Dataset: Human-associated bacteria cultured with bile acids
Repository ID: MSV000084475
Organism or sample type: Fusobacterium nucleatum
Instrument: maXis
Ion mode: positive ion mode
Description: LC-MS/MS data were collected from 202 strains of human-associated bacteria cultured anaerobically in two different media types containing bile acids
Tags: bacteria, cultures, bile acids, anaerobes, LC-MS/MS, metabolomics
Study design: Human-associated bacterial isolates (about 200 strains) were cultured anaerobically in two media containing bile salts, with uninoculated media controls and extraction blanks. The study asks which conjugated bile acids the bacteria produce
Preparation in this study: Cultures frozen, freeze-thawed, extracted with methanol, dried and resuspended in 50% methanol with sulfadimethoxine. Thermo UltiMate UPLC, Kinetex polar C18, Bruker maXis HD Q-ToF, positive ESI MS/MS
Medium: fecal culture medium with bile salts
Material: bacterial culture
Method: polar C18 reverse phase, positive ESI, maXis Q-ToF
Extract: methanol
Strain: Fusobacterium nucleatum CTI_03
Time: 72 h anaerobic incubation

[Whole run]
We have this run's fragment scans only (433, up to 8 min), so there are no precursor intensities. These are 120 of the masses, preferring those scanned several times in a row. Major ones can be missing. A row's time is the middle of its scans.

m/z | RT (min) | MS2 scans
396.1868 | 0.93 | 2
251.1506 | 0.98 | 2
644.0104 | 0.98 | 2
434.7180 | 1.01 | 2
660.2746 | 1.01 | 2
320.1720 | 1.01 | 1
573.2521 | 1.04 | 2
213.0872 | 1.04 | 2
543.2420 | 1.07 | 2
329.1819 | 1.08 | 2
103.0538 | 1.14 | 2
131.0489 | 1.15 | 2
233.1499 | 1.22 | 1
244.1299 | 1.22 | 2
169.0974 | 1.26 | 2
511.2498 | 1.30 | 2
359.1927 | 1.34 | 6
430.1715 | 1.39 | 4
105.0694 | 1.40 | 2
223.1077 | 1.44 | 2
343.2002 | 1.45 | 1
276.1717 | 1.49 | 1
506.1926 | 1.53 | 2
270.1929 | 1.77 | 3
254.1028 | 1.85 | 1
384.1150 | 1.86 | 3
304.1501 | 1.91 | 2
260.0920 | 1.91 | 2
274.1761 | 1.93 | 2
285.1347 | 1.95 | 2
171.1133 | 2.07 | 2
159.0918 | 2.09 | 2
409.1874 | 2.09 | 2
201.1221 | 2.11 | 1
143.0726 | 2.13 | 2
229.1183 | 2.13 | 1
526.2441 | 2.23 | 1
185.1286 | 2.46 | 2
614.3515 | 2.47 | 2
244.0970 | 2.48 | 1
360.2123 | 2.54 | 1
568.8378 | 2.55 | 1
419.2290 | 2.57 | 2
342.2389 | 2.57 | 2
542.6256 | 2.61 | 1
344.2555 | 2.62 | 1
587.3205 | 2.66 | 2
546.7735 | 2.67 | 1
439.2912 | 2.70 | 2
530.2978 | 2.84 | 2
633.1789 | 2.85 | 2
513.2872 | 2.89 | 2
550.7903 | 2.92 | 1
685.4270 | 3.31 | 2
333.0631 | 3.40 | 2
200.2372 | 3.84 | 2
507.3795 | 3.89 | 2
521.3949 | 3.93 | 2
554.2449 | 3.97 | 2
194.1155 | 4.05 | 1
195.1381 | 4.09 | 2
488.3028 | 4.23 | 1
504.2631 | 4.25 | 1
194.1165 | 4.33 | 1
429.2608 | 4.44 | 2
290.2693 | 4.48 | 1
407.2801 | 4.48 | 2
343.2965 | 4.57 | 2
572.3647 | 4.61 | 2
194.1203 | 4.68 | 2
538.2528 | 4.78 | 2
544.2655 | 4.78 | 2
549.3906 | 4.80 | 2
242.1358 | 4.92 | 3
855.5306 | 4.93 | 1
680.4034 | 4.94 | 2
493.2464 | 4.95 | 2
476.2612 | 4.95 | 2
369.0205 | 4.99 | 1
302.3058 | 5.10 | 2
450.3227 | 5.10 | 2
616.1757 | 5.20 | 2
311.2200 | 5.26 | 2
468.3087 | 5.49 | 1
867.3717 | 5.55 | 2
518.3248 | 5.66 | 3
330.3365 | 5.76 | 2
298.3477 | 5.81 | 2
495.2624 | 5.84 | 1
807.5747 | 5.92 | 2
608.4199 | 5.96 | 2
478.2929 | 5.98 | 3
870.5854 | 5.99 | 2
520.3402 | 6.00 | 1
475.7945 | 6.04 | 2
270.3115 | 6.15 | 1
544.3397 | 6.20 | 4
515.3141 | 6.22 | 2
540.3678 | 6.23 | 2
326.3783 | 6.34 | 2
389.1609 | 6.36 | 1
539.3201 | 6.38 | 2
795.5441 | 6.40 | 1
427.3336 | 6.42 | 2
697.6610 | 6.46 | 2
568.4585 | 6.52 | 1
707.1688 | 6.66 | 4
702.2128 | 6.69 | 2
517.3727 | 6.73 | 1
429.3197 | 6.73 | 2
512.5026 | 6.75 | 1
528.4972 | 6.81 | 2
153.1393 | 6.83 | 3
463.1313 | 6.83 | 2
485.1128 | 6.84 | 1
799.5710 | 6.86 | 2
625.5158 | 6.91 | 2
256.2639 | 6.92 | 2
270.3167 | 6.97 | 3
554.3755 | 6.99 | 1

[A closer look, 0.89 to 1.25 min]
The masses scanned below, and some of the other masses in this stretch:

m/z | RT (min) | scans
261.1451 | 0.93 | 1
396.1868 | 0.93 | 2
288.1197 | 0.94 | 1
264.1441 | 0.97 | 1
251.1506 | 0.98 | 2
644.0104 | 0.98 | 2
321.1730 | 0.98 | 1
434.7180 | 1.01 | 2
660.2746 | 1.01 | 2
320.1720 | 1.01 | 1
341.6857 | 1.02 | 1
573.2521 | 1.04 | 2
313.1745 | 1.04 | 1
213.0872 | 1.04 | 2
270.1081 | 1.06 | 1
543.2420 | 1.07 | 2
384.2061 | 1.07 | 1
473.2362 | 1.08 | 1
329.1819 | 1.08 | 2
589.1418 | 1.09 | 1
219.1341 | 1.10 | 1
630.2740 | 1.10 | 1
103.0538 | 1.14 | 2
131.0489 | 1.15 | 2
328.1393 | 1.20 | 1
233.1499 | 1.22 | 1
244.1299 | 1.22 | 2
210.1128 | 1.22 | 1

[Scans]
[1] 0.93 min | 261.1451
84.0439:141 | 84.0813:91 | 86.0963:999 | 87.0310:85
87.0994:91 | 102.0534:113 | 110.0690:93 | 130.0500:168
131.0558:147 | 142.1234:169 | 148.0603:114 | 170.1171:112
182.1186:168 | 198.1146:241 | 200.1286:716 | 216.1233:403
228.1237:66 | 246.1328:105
Ion C11H21N2O5+, likely [M+H]+ of C11H20N2O5; structure open. Class: Carboxylic acids and derivatives.
Peaks:
84.0439 = C4H6NO+ (C7H15NO4 lost)
84.0813 = C5H10N+ (C6H11NO5 lost)
86.0963 = C5H12N+ (C6H9NO5 lost)
130.0500 = C5H8NO3+ (C6H13NO2 lost)
142.1234 = C8H16NO+ (C3H5NO4 lost)
148.0603 = C5H10NO4+ (C6H11NO lost)
170.1171 = C9H16NO2+ (C2H5NO3 lost)
182.1186 = C10H16NO2+ (CH5NO3 lost)
200.1286 = C10H18NO3+ (CH3NO2 lost)
216.1233 = C10H18NO4+ (CH3NO lost)

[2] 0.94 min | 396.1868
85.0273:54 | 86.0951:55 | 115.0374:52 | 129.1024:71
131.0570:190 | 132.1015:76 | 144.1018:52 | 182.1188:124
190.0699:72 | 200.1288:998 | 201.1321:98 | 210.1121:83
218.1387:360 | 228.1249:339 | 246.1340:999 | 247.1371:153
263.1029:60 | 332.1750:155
Ion C16H30NO10+, likely [M+H]+ of C16H29NO10; structure open.
Peaks:
85.0273 = C4H5O2+
132.1015 = C6H14NO2+
144.1018 = C7H14NO2+
190.0699 = C7H12NO5+
200.1288 = C10H18NO3+ (C6H12O7 lost)
210.1121 = C11H16NO3+
218.1387 = C10H20NO4+ (C6H10O6 lost)
246.1340 = C11H20NO5+ (C5H10O5 lost)

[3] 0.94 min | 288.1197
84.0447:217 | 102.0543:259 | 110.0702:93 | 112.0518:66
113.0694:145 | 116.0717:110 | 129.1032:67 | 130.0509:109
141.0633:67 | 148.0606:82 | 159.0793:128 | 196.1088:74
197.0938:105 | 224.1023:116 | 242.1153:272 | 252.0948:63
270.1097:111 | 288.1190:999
Ion C11H18N3O6+, likely [M+H]+ of C11H17N3O6; structure open.
Structure candidates for C11H17N3O6 [M+H]+, most likely first:
2-[(2-oxopiperidin-3-yl)carbamoylamino]pentanedioic acid, O=C(O)CCC(NC(=O)NC1CCCNC1=O)C(=O)O (0.32)
other (0.68)
Peaks:
84.0447 = C4H6NO+
102.0543 = C4H8NO2+ (C7H10N2O4 lost)
110.0702 = C5H8N3+ (C6H10O6 lost)
129.1032 = C6H13N2O+ (C5H5NO5 lost)
148.0606 = C5H10NO4+ (C6H8N2O2 lost)
159.0793 = C9H9N3+•
196.1088 = C9H14N3O2+ (C2H4O4 lost)
224.1023 = C10H14N3O3+ (CH2O2 + H2O lost)
270.1097 = C11H16N3O5+ (H2O lost)
288.1190 = C11H18N3O6+ precursor

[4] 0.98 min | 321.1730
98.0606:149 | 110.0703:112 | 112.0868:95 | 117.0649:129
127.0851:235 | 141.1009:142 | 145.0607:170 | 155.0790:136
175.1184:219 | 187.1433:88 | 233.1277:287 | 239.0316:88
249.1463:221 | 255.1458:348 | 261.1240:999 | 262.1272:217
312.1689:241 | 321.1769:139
Small ions: 117.0649 C4H9N2O2+, 98.0606 C5H8NO+. Formula: undetermined. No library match.

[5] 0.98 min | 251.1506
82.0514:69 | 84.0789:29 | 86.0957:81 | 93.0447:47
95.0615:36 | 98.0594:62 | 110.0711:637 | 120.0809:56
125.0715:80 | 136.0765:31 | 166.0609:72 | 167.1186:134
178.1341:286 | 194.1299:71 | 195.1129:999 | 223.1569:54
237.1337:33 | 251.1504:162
Ion C12H19N4O2+, likely [M+H]+ of C12H18N4O2; structure open. Class: Carboxylic acids and derivatives.
Structure candidates for C12H18N4O2 [M+H]+, most likely first:
Cyclo(histidyl-leucyl), CC(C)CC1NC(=O)C(Cc2cnc[nH]2)NC1=O (0.37)
other (0.63)
Peaks:
86.0957 = C5H12N+ (C7H7N3O2 lost)
93.0447 = C5H5N2+ (C7H14N2O2 lost)
98.0594 = C5H8NO+ (C7H11N3O lost)
110.0711 = C5H8N3+ (C7H11NO2 lost)
120.0809 = C8H10N+ (C4H9N3O2 lost)
125.0715 = C6H9N2O+ (C6H10N2O lost)
166.0609 = C7H8N3O2+ (C5H11N lost)
167.1186 = C9H15N2O+ (C3H4N2O lost)
178.1341 = C10H16N3+ (C2H3NO2 lost)
195.1129 = C10H15N2O2+ (C2H4N2 lost)
251.1504 = C12H19N4O2+ precursor

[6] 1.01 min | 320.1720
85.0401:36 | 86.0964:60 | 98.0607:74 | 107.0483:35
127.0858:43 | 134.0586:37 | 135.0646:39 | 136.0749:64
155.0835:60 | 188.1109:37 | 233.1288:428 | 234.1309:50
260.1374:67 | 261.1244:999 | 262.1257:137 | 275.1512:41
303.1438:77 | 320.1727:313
[M+H]+ of C15H21N5O3; a weak lead is N=C(N)NCCCC1NC(=O)C(Cc2ccc(O)cc2)NC1=O or something close to it.
Peaks:
86.0964 = C5H12N+
98.0607 = C5H8NO+
127.0858 = C6H11N2O+ (C9H11N3O2 lost)
136.0749 = C8H10NO+ (C7H12N4O2 lost)
233.1288 = C13H17N2O2+ (C2H5N3O lost)
260.1374 = C14H18N3O2+ (CH4N2O lost)
261.1244 = C14H17N2O3+ (CH5N3 lost)
275.1512 = C14H19N4O2+ (CH3NO lost)
303.1438 = C15H19N4O3+ (NH3 lost)
320.1727 = C15H22N5O3+ precursor

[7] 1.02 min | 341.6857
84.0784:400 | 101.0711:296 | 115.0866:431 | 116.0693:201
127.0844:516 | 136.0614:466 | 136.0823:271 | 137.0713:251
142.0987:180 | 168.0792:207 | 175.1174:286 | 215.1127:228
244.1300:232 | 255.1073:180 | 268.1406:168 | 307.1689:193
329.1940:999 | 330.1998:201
Small ions: 116.0693 C5H10NO2+, 115.0866 C5H11N2O+, 101.0711 C4H9N2O+. Formula: undetermined. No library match.

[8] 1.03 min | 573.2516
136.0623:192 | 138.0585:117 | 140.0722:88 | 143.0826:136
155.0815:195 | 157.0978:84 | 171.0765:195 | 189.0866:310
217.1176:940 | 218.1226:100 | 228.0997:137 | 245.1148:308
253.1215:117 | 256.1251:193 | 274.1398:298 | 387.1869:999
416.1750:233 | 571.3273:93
Ion C23H37N6O11+, likely [M+H]+ of C23H36N6O11; structure open. Class: Carboxylic acids and derivatives. A better scan would help confirm this.
Structure candidates for C23H36N6O11 [M+H]+, most likely first:
CC(O)C(NC(=O)C1CCCN1C(=O)CNC(=O)C1CC(O)CN1C(=O)C(CCC(=O)O)NC(=O)CN)C(=O)O (in silico) (0.13)
other (0.87)
Peaks:
136.0623 = C5H6N5+
155.0815 = C7H11N2O2+
157.0978 = C7H13N2O2+
171.0765 = C7H11N2O3+
189.0866 = C7H13N2O4+
217.1176 = C9H17N2O4+
245.1148 = C11H13N6O+
253.1215 = C17H17O2+
256.1251 = C6H18N5O6+
274.1398 = C11H20N3O5+
416.1750 = C16H26N5O8+ (C7H11NO3 lost)

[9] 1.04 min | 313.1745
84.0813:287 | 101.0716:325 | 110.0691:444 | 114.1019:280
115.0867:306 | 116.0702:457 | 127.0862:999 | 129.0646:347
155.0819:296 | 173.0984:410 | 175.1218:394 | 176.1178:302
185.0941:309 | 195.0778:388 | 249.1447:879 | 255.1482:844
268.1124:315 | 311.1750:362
Small ions: 116.0702 C5H10NO2+, 115.0867 C5H11N2O+, 114.1019 C5H12N3+, 101.0716 C4H9N2O+, 84.0813 C5H10N+. Often a marker: 84.0813 (lysine or pipecolate immonium); isomers are possible. Formula: undetermined. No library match.

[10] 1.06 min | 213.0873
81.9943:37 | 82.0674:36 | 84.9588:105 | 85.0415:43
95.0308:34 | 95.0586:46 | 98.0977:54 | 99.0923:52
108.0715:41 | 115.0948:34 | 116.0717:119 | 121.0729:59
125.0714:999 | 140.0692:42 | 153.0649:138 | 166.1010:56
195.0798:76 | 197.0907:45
Ion C9H13N2O4+, likely [M+H]+ of C9H12N2O4; structure open.
Peaks:
99.0923 = C5H11N2+ (C4H2O4 lost)
125.0714 = C6H9N2O+ (C3H4O3 lost)
153.0649 = C7H9N2O2+ (C2H4O2 lost)

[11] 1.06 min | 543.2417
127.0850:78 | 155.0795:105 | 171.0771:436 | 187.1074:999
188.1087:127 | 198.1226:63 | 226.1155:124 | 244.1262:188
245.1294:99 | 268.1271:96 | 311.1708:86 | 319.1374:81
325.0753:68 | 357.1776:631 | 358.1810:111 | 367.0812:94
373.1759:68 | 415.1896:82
Ion C22H35N6O10+, likely [M+H]+ of C22H34N6O10; structure open. A better scan would help confirm this.
Peaks:
155.0795 = C5H9N5O+•
171.0771 = C7H11N2O3+
187.1074 = C8H15N2O3+
198.1226 = C9H16N3O2+
244.1262 = C5H18N5O6+
245.1294 = C14H17N2O2+
357.1776 = C15H25N4O6+ (C7H10N2O4 lost)
373.1759 = C20H25N2O5+ (C2H10N4O5 lost)

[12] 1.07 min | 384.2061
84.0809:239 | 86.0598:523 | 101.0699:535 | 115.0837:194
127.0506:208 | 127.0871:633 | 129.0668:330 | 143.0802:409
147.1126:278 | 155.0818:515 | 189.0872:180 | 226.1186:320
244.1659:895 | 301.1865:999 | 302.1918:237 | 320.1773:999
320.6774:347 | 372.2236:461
Small ions: 127.0871 C6H11N2O+, 101.0699 C4H9N2O+, 86.0598 C4H8NO+, 84.0809 C5H10N+. Often a marker: 84.0809 (lysine or pipecolate immonium); isomers are possible. Formula: undetermined. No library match.

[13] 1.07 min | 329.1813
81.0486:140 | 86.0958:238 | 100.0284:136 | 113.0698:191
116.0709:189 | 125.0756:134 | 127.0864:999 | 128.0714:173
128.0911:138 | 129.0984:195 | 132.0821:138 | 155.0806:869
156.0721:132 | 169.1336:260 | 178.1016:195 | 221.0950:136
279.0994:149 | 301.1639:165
Best ion formula, uncertain: C14H25N4O5+. A better scan would help confirm this.
Peaks:
86.0958 = C5H12N+
113.0698 = C5H9N2O+
116.0709 = C5H10NO2+
127.0864 = C6H11N2O+
128.0714 = C6H10NO2+
155.0806 = C7H11N2O2+ (C7H14N2O3 lost)
169.1336 = C9H17N2O+ (C5H8N2O4 lost)
301.1639 = C13H23N3O5+•

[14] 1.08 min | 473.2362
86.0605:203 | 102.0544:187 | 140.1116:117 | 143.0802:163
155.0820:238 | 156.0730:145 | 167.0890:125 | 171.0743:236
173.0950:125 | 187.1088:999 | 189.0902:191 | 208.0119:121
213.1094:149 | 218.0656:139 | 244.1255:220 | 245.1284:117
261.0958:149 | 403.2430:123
Small ions: 102.0544 C4H8NO2+, 86.0605 C4H8NO+. Formula: undetermined. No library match.

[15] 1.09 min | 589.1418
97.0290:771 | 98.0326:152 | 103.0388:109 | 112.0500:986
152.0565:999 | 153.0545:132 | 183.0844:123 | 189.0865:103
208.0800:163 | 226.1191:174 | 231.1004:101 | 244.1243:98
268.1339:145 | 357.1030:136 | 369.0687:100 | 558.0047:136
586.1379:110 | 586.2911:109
Ion C19H26N8O12P+, likely [M+H]+ of C19H25N8O12P; structure open.
Structure candidates for C19H25N8O12P [M+H]+, most likely first:
Nc1ccn(C2OC(COP(=O)(O)OC3C(CO)OC(n4cnc5c(=O)[nH]c(N)nc54)C3O)C(O)C2O)c(=O)n1 (0.23)
Nc1ccn(C2OC(COP(=O)(O)OC3C(O)C(CO)OC3n3cnc4c(=O)[nH]c(N)nc43)C(O)C2O)c(=O)n1 (0.14)
Nc1ccn(C2OC(CO)C(OP(=O)(O)OCC3OC(n4cnc5c(=O)[nH]c(N)nc54)C(O)C3O)C2O)c(=O)n1 (0.10)
N=C1N=C2C(N=CN2C2OC(CO)C(C(OP(=O)(O)O)C3OC(n4ccc(N)nc4=O)C(O)C3O)C2O)C(=O)N1 (0.05)
Nc1ccn(C2OC(COP(=O)(O)OCC3OC(n4cnc5c(=O)[nH]c(N)nc54)C(O)C3O)C(O)C2O)c(=O)n1 (0.03)
other (0.45)
Peaks:
97.0290 = C5H5O2+
103.0388 = C4H7O3+
112.0500 = C4H6N3O+
152.0565 = C5H6N5O+

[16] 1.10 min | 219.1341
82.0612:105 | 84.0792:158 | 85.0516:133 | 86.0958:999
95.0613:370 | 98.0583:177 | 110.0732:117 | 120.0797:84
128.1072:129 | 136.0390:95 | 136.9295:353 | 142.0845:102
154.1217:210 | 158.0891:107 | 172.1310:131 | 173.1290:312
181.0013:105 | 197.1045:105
Ion C9H19N2O4+, likely [M+H]+ of C9H18N2O4; structure open. Class: Carboxylic acids and derivatives.
Peaks:
86.0958 = C5H12N+ (C4H7NO4 lost)
95.0613 = C5H7N2+
120.0797 = C8H10N+
128.1072 = C7H14NO+ (C2H5NO3 lost)
173.1290 = C8H17N2O2+ (CH2O2 lost)

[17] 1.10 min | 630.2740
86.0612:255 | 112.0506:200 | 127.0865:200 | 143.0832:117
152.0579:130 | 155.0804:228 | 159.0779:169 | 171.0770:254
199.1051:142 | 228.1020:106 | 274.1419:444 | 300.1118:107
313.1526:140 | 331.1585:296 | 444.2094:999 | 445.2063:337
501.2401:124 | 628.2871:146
Ion C25H40N7O12+, likely [M+H]+ of C25H39N7O12; structure open. A better scan would help confirm this.
Structure candidates for C25H39N7O12 [M+H]+, most likely first:
CC(O)C(NC(=O)C1CCCN1C(=O)CNC(=O)C1CC(O)CN1C(=O)C(CCC(=O)O)NC(=O)CN)C(=O)NCC(=O)O (in silico) (0.11)
other (0.89)
Peaks:
112.0506 = C4H6N3O+
127.0865 = C6H11N2O+
152.0579 = C7H8N2O2+•
155.0804 = C7H11N2O2+
159.0779 = C9H9N3+•
171.0770 = C7H11N2O3+
199.1051 = C7H13N5O2+•
228.1020 = C14H14NO2+
300.1118 = C19H14N3O+

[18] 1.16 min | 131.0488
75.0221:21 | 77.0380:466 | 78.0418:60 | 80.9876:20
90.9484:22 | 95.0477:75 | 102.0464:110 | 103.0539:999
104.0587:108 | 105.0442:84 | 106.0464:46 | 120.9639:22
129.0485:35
The ion is C9H7O+. A better scan would help confirm this.
Peaks:
77.0380 = C6H5+ (C3H2O lost)
102.0464 = C8H6+•
103.0539 = C8H7+ (CO lost)

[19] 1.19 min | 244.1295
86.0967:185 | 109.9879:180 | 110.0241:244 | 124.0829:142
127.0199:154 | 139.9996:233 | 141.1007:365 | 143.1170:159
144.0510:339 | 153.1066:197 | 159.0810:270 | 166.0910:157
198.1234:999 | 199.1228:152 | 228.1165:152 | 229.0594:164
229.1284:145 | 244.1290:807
Best ion formula, uncertain: C10H18N3O4+.

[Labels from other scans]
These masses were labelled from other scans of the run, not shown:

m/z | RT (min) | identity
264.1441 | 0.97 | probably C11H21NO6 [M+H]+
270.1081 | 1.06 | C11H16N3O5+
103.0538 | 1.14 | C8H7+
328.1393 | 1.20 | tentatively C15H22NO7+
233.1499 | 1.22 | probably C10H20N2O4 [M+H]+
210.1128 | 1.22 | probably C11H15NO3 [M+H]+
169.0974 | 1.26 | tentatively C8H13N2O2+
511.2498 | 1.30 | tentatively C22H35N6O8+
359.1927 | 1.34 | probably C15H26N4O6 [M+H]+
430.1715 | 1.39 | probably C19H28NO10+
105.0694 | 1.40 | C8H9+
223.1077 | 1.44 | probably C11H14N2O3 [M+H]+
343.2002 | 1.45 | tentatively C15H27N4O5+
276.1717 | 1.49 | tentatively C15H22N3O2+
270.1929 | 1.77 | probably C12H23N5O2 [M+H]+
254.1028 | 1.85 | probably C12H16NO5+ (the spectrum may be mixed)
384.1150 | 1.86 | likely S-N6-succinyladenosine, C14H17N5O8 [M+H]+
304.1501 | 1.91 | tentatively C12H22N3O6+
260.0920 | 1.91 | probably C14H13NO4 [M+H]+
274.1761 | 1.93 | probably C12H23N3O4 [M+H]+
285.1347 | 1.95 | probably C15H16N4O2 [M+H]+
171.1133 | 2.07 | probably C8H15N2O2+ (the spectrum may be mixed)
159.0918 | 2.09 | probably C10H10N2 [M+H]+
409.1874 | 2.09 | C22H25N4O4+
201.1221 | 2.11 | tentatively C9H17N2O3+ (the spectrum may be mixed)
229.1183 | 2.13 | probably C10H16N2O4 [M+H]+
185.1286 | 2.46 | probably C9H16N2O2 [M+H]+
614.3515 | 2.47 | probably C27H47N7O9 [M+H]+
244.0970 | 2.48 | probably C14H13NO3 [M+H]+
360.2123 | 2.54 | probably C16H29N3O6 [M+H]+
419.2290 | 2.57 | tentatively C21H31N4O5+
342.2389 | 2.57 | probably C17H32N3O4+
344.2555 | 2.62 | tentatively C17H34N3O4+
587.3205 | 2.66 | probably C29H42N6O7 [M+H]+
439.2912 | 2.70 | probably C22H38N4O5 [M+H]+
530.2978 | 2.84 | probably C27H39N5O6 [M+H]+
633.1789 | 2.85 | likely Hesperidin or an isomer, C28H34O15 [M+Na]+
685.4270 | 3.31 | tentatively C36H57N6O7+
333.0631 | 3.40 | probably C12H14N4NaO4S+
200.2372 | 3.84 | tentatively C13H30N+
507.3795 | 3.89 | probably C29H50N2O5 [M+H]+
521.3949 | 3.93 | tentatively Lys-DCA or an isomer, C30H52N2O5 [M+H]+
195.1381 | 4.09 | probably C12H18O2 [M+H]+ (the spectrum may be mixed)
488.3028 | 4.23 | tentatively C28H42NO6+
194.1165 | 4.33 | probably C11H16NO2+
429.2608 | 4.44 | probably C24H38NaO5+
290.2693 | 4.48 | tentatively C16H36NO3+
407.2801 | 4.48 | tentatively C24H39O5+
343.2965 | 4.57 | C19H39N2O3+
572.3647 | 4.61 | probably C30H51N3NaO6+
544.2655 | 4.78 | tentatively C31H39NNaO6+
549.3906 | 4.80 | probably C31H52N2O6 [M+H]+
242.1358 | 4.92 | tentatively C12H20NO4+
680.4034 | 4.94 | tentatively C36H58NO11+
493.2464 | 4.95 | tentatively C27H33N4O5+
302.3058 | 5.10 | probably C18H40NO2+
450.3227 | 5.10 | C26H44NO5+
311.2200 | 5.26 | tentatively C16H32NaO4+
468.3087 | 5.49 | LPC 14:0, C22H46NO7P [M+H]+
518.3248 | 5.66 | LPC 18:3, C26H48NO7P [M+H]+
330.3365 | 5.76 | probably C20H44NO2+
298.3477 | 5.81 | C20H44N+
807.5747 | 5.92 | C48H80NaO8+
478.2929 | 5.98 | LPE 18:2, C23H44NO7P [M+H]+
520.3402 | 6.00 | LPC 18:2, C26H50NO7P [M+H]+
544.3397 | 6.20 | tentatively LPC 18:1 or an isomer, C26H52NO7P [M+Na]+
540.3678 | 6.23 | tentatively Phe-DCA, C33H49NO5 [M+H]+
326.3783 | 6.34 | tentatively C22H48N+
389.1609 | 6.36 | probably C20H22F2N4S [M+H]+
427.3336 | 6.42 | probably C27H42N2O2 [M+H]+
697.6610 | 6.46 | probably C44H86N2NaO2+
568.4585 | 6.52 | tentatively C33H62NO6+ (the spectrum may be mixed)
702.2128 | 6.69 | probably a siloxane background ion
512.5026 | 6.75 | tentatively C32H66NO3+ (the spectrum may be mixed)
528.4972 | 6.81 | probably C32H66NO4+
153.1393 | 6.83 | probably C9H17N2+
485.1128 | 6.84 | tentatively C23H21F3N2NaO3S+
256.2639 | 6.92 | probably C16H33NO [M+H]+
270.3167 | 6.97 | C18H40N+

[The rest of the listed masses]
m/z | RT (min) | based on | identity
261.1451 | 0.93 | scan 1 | probably C11H20N2O5 [M+H]+
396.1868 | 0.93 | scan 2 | probably C16H29NO10 [M+H]+
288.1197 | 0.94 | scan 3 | probably C11H17N3O6 [M+H]+
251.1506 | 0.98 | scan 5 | probably C12H18N4O2 [M+H]+
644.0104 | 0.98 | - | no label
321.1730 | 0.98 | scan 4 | no label
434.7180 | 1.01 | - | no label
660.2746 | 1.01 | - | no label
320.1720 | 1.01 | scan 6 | tentatively N=C(N)NCCCC1NC(=O)C(Cc2ccc(O)cc2)NC1=O or an isomer, C15H21N5O3 [M+H]+
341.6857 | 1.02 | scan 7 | no label
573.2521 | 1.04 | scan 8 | probably C23H36N6O11 [M+H]+
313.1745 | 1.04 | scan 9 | no label
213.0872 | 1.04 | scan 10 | probably C9H12N2O4 [M+H]+
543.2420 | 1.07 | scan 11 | probably C22H34N6O10 [M+H]+
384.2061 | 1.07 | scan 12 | no label
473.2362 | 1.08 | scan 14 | no label
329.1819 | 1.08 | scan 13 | tentatively C14H25N4O5+
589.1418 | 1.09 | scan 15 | probably C19H25N8O12P [M+H]+
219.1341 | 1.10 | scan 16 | probably C9H18N2O4 [M+H]+
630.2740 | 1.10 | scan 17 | probably C25H39N7O12 [M+H]+
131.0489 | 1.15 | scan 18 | probably C9H7O+
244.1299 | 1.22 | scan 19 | tentatively C10H18N3O4+
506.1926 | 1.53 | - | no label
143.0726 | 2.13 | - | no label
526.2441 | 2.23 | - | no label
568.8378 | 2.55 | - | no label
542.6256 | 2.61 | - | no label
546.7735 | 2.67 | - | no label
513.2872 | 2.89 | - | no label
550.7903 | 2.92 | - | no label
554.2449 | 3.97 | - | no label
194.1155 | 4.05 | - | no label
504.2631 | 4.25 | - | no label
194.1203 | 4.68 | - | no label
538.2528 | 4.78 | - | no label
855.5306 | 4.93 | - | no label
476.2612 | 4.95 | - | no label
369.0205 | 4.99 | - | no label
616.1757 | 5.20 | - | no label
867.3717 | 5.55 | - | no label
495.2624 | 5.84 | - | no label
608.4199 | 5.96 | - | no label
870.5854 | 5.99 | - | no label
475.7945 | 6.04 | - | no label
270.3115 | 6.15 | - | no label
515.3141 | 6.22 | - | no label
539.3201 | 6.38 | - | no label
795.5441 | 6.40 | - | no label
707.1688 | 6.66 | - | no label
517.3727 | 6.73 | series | likely a PEG-type polymer or detergent, in a series 44.026 Da apart in neutral mass
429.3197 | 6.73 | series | likely a PEG-type polymer or detergent, in a series 44.026 Da apart in neutral mass
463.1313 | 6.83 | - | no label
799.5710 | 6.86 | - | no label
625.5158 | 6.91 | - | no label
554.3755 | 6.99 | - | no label